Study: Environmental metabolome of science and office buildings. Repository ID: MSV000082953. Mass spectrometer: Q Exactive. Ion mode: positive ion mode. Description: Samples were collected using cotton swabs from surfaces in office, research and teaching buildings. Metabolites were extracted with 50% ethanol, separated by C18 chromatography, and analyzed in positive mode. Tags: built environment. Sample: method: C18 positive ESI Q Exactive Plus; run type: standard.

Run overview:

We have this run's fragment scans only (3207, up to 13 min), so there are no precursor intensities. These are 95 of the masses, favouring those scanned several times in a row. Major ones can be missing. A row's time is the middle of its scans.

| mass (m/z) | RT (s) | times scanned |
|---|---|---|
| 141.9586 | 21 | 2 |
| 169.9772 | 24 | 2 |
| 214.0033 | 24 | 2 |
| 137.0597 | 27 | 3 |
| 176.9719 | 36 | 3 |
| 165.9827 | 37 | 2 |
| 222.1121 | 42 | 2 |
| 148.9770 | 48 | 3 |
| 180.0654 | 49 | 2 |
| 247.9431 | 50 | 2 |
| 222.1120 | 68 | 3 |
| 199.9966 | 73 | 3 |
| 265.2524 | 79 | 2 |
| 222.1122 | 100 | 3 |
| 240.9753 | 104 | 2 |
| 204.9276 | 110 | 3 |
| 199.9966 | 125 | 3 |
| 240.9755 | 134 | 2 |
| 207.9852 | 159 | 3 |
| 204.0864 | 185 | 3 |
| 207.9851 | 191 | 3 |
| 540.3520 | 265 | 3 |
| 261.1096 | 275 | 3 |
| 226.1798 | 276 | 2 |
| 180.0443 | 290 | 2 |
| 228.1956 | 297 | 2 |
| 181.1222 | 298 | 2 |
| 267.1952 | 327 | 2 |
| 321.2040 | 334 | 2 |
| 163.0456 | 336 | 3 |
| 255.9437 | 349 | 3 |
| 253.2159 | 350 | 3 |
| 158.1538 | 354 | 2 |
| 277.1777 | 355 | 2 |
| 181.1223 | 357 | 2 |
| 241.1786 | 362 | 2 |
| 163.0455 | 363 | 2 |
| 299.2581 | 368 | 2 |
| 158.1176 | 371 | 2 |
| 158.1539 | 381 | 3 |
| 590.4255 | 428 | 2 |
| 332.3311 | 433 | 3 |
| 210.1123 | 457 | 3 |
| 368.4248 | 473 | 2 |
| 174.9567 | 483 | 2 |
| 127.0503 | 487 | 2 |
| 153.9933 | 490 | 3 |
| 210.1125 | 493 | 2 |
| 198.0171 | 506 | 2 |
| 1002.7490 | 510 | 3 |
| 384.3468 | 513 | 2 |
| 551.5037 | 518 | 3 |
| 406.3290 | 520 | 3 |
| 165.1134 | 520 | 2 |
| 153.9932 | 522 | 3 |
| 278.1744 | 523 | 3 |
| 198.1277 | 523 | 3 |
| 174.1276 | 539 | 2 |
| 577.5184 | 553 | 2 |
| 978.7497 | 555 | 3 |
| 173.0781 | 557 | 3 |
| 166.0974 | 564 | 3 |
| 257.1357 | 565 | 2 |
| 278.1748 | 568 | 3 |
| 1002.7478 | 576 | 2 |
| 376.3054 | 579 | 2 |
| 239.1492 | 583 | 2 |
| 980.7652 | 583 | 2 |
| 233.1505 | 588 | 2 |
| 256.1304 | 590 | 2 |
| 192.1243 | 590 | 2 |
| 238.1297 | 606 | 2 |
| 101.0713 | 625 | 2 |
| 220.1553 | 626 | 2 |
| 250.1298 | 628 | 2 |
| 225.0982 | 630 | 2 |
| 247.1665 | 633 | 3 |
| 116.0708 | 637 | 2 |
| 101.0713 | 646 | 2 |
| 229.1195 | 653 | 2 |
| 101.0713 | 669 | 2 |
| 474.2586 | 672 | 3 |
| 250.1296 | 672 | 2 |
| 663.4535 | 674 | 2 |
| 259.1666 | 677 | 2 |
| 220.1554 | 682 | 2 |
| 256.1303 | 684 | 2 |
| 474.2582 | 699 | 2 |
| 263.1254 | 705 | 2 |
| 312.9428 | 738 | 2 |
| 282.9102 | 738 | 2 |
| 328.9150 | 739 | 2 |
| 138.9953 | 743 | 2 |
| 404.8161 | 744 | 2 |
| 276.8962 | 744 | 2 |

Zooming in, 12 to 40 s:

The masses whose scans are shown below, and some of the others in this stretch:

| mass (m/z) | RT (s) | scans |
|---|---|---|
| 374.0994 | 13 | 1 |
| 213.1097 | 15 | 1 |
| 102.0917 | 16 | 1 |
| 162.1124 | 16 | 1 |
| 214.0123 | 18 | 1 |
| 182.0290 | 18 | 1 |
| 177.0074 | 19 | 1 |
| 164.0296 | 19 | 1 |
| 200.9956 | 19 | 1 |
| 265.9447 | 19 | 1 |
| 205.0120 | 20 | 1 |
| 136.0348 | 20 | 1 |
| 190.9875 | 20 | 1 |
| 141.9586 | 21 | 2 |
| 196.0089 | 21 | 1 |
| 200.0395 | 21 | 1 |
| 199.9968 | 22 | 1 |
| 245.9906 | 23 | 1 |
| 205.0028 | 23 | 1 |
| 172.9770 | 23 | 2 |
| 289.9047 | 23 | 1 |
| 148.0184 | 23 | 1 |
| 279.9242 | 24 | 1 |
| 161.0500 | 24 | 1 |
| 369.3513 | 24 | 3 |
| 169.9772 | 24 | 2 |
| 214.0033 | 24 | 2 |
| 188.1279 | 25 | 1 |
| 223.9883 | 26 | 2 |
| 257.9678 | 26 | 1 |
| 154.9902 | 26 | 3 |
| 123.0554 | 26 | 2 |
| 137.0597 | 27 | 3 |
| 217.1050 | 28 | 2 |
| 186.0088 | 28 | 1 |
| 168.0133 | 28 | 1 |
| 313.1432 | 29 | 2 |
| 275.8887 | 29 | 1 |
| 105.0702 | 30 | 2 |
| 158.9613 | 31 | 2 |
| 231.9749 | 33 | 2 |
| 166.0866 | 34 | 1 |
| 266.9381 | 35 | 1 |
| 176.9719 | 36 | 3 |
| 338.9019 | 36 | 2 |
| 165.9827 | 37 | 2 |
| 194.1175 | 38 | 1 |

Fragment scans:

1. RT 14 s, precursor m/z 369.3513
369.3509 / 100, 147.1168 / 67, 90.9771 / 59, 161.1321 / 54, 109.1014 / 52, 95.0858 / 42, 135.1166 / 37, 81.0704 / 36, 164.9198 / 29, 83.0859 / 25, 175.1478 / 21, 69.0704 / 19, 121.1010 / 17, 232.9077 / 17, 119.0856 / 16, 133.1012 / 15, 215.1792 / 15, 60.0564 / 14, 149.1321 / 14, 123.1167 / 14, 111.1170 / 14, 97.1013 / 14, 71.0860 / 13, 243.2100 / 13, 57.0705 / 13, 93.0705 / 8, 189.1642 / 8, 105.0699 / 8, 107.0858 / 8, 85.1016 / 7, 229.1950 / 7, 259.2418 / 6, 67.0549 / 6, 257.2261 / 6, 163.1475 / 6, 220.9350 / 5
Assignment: Ion formula C27H45+; adduct and structure open. Class: Steroids and steroid derivatives.
Peak assignments:
- 57.0705: C4H9+
- 67.0549: C5H7+
- 69.0704: C5H9+
- 71.0860: C5H11+
- 81.0704: C6H9+
- 83.0859: C6H11+
- 85.1016: C6H13+
- 93.0705: C7H9+
- 95.0858: C7H11+
- 97.1013: C7H13+
- 105.0699: C8H9+
- 107.0858: C8H11+
- 109.1014: C8H13+
- 111.1170: C8H15+
- 119.0856: C9H11+
- 121.1010: C9H13+
- 123.1167: C9H15+
- 133.1012: C10H13+
- 135.1166: C10H15+
- 147.1168: C11H15+
- 149.1321: C11H17+
- 161.1321: C12H17+
- 163.1475: C12H19+
- 175.1478: C13H19+
- 189.1642: C14H21+
- 215.1792: C16H23+
- 229.1950: C17H25+
- 257.2261: C19H29+
- 259.2418: C19H31+
- 369.3509: C27H45+ precursor

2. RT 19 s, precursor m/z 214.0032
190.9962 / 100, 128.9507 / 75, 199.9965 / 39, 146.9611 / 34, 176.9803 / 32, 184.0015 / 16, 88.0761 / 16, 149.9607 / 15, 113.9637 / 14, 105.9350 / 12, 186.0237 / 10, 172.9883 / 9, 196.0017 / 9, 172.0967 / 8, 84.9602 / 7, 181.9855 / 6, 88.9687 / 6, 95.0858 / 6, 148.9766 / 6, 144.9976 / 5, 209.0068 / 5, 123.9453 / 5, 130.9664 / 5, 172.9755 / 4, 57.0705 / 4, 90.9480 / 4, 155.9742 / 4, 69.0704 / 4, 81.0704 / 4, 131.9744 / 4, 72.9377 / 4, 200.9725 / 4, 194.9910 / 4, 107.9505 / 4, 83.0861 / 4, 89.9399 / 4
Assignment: Reads as iron adduct ion (FeC6H10N2O3+). This scan alone may not settle the call.

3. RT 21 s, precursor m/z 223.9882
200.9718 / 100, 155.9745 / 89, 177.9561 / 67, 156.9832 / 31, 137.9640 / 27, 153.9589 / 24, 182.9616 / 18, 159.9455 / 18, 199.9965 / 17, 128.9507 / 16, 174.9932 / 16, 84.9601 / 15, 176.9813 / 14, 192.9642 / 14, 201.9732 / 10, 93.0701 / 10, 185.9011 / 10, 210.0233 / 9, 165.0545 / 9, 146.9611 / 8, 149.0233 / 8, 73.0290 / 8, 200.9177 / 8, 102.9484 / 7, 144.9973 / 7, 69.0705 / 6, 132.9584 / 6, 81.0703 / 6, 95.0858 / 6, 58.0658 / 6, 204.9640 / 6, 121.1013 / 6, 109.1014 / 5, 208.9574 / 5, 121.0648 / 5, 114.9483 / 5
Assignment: Likely inorganic or metal-containing ion.

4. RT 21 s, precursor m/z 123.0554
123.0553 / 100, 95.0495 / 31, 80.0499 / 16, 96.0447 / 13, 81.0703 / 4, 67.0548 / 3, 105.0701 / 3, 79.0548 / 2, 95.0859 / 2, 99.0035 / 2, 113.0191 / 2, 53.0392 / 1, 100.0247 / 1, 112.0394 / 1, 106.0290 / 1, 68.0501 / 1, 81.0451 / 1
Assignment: Ion formula C6H7N2O+; adduct and structure open.

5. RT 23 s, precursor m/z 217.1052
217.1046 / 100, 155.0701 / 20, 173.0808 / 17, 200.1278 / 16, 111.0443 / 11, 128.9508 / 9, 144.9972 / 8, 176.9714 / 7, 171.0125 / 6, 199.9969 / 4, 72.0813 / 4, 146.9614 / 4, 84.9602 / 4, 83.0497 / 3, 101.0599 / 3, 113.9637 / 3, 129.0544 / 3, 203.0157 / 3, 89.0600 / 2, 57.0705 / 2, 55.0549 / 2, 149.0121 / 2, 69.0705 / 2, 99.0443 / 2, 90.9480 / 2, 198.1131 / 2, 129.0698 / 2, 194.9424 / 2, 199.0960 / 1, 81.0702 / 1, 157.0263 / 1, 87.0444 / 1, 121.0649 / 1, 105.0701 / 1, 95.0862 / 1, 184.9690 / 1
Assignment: By mass alone: 129.0698 C10H9+, 101.0599 C5H9O2+, 89.0600 C4H9O2+, 72.0813 C4H10N+, 57.0705 C4H9+, 55.0549 C4H7+.

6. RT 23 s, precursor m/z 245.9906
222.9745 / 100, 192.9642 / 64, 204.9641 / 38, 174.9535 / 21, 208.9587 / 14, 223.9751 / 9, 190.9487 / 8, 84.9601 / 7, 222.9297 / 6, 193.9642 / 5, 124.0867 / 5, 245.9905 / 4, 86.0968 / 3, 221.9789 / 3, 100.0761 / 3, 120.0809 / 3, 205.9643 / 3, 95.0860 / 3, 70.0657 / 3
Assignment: Likely inorganic or metal-containing ion.

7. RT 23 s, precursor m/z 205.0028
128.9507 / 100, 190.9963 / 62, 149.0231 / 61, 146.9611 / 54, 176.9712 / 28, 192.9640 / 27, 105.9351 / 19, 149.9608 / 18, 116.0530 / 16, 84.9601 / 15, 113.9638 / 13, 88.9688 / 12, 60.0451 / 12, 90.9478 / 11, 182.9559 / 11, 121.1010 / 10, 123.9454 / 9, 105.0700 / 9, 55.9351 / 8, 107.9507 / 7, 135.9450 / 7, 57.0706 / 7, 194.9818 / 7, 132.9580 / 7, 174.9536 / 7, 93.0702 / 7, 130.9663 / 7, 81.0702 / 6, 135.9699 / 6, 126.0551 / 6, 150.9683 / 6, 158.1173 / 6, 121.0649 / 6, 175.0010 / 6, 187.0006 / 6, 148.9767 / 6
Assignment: Likely inorganic or metal-containing ion.

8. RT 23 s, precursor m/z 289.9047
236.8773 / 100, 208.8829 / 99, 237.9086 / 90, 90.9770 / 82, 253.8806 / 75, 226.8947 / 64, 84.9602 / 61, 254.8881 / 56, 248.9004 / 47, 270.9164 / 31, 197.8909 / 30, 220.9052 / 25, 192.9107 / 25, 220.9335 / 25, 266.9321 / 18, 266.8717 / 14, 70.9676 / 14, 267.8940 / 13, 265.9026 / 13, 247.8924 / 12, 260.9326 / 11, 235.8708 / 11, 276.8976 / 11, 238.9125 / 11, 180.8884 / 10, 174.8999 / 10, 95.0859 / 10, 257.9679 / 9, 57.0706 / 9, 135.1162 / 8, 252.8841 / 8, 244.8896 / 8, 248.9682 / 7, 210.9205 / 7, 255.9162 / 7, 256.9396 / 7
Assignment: Likely inorganic or metal-containing ion.

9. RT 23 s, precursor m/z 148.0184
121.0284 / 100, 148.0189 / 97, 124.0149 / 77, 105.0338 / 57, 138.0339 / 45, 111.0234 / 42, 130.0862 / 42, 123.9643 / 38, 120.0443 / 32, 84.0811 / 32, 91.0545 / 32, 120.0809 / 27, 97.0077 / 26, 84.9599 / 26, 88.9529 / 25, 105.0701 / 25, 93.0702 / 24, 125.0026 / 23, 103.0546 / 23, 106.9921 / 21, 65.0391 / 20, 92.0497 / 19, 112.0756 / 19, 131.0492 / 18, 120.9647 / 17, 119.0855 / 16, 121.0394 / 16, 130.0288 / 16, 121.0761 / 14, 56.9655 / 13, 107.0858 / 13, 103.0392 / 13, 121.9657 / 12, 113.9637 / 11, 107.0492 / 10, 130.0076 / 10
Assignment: Losses from the precursor: H2O to 130.0076. By mass alone: 103.0392 C4H7O3+, 65.0391 C5H5+.

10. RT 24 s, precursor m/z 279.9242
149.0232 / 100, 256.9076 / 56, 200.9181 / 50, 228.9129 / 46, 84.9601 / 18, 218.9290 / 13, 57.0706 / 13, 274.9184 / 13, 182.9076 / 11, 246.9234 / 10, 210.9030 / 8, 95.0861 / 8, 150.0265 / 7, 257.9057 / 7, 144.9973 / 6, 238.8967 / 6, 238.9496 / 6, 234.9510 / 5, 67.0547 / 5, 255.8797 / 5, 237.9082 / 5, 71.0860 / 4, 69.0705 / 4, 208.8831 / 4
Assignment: Likely inorganic or metal-containing ion. This scan alone may not settle the call.

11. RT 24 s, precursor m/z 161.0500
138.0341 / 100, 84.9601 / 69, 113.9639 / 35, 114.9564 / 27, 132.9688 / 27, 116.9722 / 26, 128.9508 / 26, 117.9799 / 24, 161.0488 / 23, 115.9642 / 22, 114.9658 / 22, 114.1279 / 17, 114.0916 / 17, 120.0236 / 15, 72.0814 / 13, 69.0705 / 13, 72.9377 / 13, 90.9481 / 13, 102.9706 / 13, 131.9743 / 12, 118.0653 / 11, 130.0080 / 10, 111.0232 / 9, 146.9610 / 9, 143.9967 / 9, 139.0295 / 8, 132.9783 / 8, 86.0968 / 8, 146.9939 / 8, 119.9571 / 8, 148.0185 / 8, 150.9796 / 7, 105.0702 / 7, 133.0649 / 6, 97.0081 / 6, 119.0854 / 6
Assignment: By mass alone: 72.0814 C4H10N+, 69.0705 C5H9+.

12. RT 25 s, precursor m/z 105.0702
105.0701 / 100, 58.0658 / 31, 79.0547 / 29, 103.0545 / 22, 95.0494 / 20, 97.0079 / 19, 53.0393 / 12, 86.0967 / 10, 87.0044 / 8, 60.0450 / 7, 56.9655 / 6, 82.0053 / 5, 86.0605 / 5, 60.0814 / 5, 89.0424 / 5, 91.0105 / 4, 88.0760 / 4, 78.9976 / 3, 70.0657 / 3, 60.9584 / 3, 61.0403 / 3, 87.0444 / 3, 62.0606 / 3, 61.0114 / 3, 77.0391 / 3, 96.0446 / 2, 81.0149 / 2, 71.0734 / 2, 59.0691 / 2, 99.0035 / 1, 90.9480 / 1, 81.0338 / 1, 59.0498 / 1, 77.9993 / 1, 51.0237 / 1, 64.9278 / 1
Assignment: By mass alone: 103.0545 C8H7+, 79.0547 C6H7+, 77.0391 C6H5+.

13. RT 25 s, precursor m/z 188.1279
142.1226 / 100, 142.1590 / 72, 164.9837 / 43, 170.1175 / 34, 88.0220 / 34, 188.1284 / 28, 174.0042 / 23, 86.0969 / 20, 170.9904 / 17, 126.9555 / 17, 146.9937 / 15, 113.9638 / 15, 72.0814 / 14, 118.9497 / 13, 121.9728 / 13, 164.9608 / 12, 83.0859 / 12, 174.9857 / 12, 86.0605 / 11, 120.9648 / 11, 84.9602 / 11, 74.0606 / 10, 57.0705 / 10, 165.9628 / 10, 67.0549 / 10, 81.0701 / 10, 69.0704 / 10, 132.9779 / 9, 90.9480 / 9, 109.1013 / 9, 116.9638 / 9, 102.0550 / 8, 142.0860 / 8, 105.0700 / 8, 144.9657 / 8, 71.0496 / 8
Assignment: Ion C9H18NO3+, likely [M+H]+ of C9H17NO3; structure open.

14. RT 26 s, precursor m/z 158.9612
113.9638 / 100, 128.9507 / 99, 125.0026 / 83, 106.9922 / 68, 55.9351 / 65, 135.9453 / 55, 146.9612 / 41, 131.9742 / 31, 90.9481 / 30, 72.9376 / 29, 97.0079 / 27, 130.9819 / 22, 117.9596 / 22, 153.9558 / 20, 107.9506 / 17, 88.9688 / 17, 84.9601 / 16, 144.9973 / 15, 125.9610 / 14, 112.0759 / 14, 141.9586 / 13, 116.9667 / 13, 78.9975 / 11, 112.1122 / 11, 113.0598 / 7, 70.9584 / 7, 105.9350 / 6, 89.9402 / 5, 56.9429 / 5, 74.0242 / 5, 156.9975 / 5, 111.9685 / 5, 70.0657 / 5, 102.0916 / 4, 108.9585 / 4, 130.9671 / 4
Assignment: Likely inorganic or metal-containing ion.

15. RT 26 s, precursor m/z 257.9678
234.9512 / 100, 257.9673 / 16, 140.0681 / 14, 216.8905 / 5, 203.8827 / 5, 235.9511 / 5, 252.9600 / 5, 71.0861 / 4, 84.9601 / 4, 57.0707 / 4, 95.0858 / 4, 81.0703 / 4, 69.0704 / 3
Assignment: Likely inorganic or metal-containing ion.

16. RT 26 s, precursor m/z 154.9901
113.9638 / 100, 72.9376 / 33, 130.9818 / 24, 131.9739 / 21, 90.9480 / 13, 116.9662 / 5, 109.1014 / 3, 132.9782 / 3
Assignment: Likely inorganic or metal-containing ion.

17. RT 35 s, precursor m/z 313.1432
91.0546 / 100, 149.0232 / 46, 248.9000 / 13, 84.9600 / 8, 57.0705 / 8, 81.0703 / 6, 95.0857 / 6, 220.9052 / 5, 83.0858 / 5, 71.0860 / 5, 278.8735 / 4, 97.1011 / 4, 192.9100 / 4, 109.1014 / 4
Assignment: [M+H]+ of C19H20O4: Benzyl butyl phthalate, CCCCOC(=O)c1ccccc1C(=O)OCc1ccccc1, or an isomer much like it. Class: Benzene and substituted derivatives.
Peak assignments:
- 57.0705: C4H9+
- 71.0860: C5H11+
- 81.0703: C6H9+
- 83.0858: C6H11+
- 91.0546: C7H7+
- 95.0857: C7H11+
- 149.0232: C8H5O3+
Structure candidates for C19H20O4 [M+H]+, most likely first:
- 0.45 Benzyl butyl phthalate, CCCCOC(=O)c1ccccc1C(=O)OCc1ccccc1
- 0.55 other

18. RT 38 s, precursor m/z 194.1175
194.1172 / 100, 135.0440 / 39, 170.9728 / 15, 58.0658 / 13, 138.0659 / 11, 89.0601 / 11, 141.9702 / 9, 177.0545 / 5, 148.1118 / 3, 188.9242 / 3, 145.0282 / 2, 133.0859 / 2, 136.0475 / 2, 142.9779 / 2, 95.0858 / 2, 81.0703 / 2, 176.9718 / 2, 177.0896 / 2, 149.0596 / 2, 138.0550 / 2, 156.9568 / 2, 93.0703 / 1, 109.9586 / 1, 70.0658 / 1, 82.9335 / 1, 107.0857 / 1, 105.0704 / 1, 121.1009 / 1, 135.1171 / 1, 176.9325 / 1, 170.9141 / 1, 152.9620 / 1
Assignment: Ion formula C11H16NO2+; adduct and structure open.
Peak assignments:
- 58.0658: C3H8N+
- 81.0703: C6H9+
- 95.0858: C7H11+
- 135.0440: C8H7O2+
- 138.0550: C7H8NO2+
- 148.1118: C10H14N+
- 149.0596: C9H9O2+
- 194.1172: C11H16NO2+ precursor
Structure candidates, most likely first:
- 0.06 4-[2-(methylamino)propyl]benzoic acid, CNC(C)Cc1ccc(C(=O)O)cc1 as [M+H]+
- 0.06 3,4-Methylenedioxy-N-methylamphetamine (MDMA), CNC(C)Cc1ccc2c(c1)OCO2 as [M+H]+
- 0.05 (4-carboxyphenyl)methyl-trimethylazanium, C[N+](C)(C)Cc1ccc(C(=O)O)cc1 as [M]+
- 0.83 other

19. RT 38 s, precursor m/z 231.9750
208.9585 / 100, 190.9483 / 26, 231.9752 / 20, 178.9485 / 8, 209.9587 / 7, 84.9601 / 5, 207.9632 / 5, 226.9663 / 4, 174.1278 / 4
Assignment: Likely inorganic or metal-containing ion.

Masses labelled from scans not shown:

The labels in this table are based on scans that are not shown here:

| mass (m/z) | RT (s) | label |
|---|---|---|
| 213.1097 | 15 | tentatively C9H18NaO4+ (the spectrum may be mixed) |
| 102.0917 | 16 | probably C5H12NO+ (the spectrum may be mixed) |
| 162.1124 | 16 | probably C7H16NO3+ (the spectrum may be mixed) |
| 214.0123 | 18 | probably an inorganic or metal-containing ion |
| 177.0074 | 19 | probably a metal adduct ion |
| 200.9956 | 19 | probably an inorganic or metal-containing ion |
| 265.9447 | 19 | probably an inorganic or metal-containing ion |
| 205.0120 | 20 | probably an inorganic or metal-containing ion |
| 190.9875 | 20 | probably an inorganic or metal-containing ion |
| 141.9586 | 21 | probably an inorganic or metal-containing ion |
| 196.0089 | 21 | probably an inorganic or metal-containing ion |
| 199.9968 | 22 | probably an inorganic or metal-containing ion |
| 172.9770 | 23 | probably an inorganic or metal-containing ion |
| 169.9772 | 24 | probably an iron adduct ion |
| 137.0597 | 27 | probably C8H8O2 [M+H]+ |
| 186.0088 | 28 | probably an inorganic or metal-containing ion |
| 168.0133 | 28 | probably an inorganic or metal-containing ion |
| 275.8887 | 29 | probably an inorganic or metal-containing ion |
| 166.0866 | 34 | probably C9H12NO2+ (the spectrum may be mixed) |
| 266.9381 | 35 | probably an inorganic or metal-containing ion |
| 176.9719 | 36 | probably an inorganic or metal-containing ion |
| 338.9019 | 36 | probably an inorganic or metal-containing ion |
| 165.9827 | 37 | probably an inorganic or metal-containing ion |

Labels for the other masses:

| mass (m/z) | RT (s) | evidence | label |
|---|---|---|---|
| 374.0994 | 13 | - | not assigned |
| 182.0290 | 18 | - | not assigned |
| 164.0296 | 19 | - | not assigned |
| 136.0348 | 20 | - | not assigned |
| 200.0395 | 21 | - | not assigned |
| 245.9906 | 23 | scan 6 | probably an inorganic or metal-containing ion |
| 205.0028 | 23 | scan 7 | probably an inorganic or metal-containing ion |
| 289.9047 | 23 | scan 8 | probably an inorganic or metal-containing ion |
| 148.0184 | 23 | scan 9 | not assigned |
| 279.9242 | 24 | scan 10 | probably an inorganic or metal-containing ion |
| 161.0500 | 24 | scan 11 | not assigned |
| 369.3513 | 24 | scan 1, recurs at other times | C27H45+ (perhaps background, or a peak's tail) |
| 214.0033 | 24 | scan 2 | probably an iron adduct ion |
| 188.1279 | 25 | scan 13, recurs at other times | probably C9H17NO3 [M+H]+ (perhaps background, or a peak's tail) |
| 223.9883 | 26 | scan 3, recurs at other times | probably an inorganic or metal-containing ion (perhaps background, or a peak's tail) |
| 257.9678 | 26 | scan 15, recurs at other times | probably an inorganic or metal-containing ion (perhaps background, or a peak's tail) |
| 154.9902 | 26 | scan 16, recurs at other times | probably an inorganic or metal-containing ion (perhaps background, or a peak's tail) |
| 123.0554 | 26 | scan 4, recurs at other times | probably C6H7N2O+ (perhaps background, or a peak's tail) |
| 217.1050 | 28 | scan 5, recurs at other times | not assigned (perhaps background, or a peak's tail) |
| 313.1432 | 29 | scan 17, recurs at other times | Benzyl butyl phthalate or an isomer, C19H20O4 [M+H]+, usually a lab contaminant (perhaps background, or a peak's tail) |
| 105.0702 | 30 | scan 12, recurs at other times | not assigned (perhaps background, or a peak's tail) |
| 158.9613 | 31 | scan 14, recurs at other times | probably an inorganic or metal-containing ion (perhaps background, or a peak's tail) |
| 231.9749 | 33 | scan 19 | probably an inorganic or metal-containing ion |
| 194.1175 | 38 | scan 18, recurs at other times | C11H16NO2+ (perhaps background, or a peak's tail) |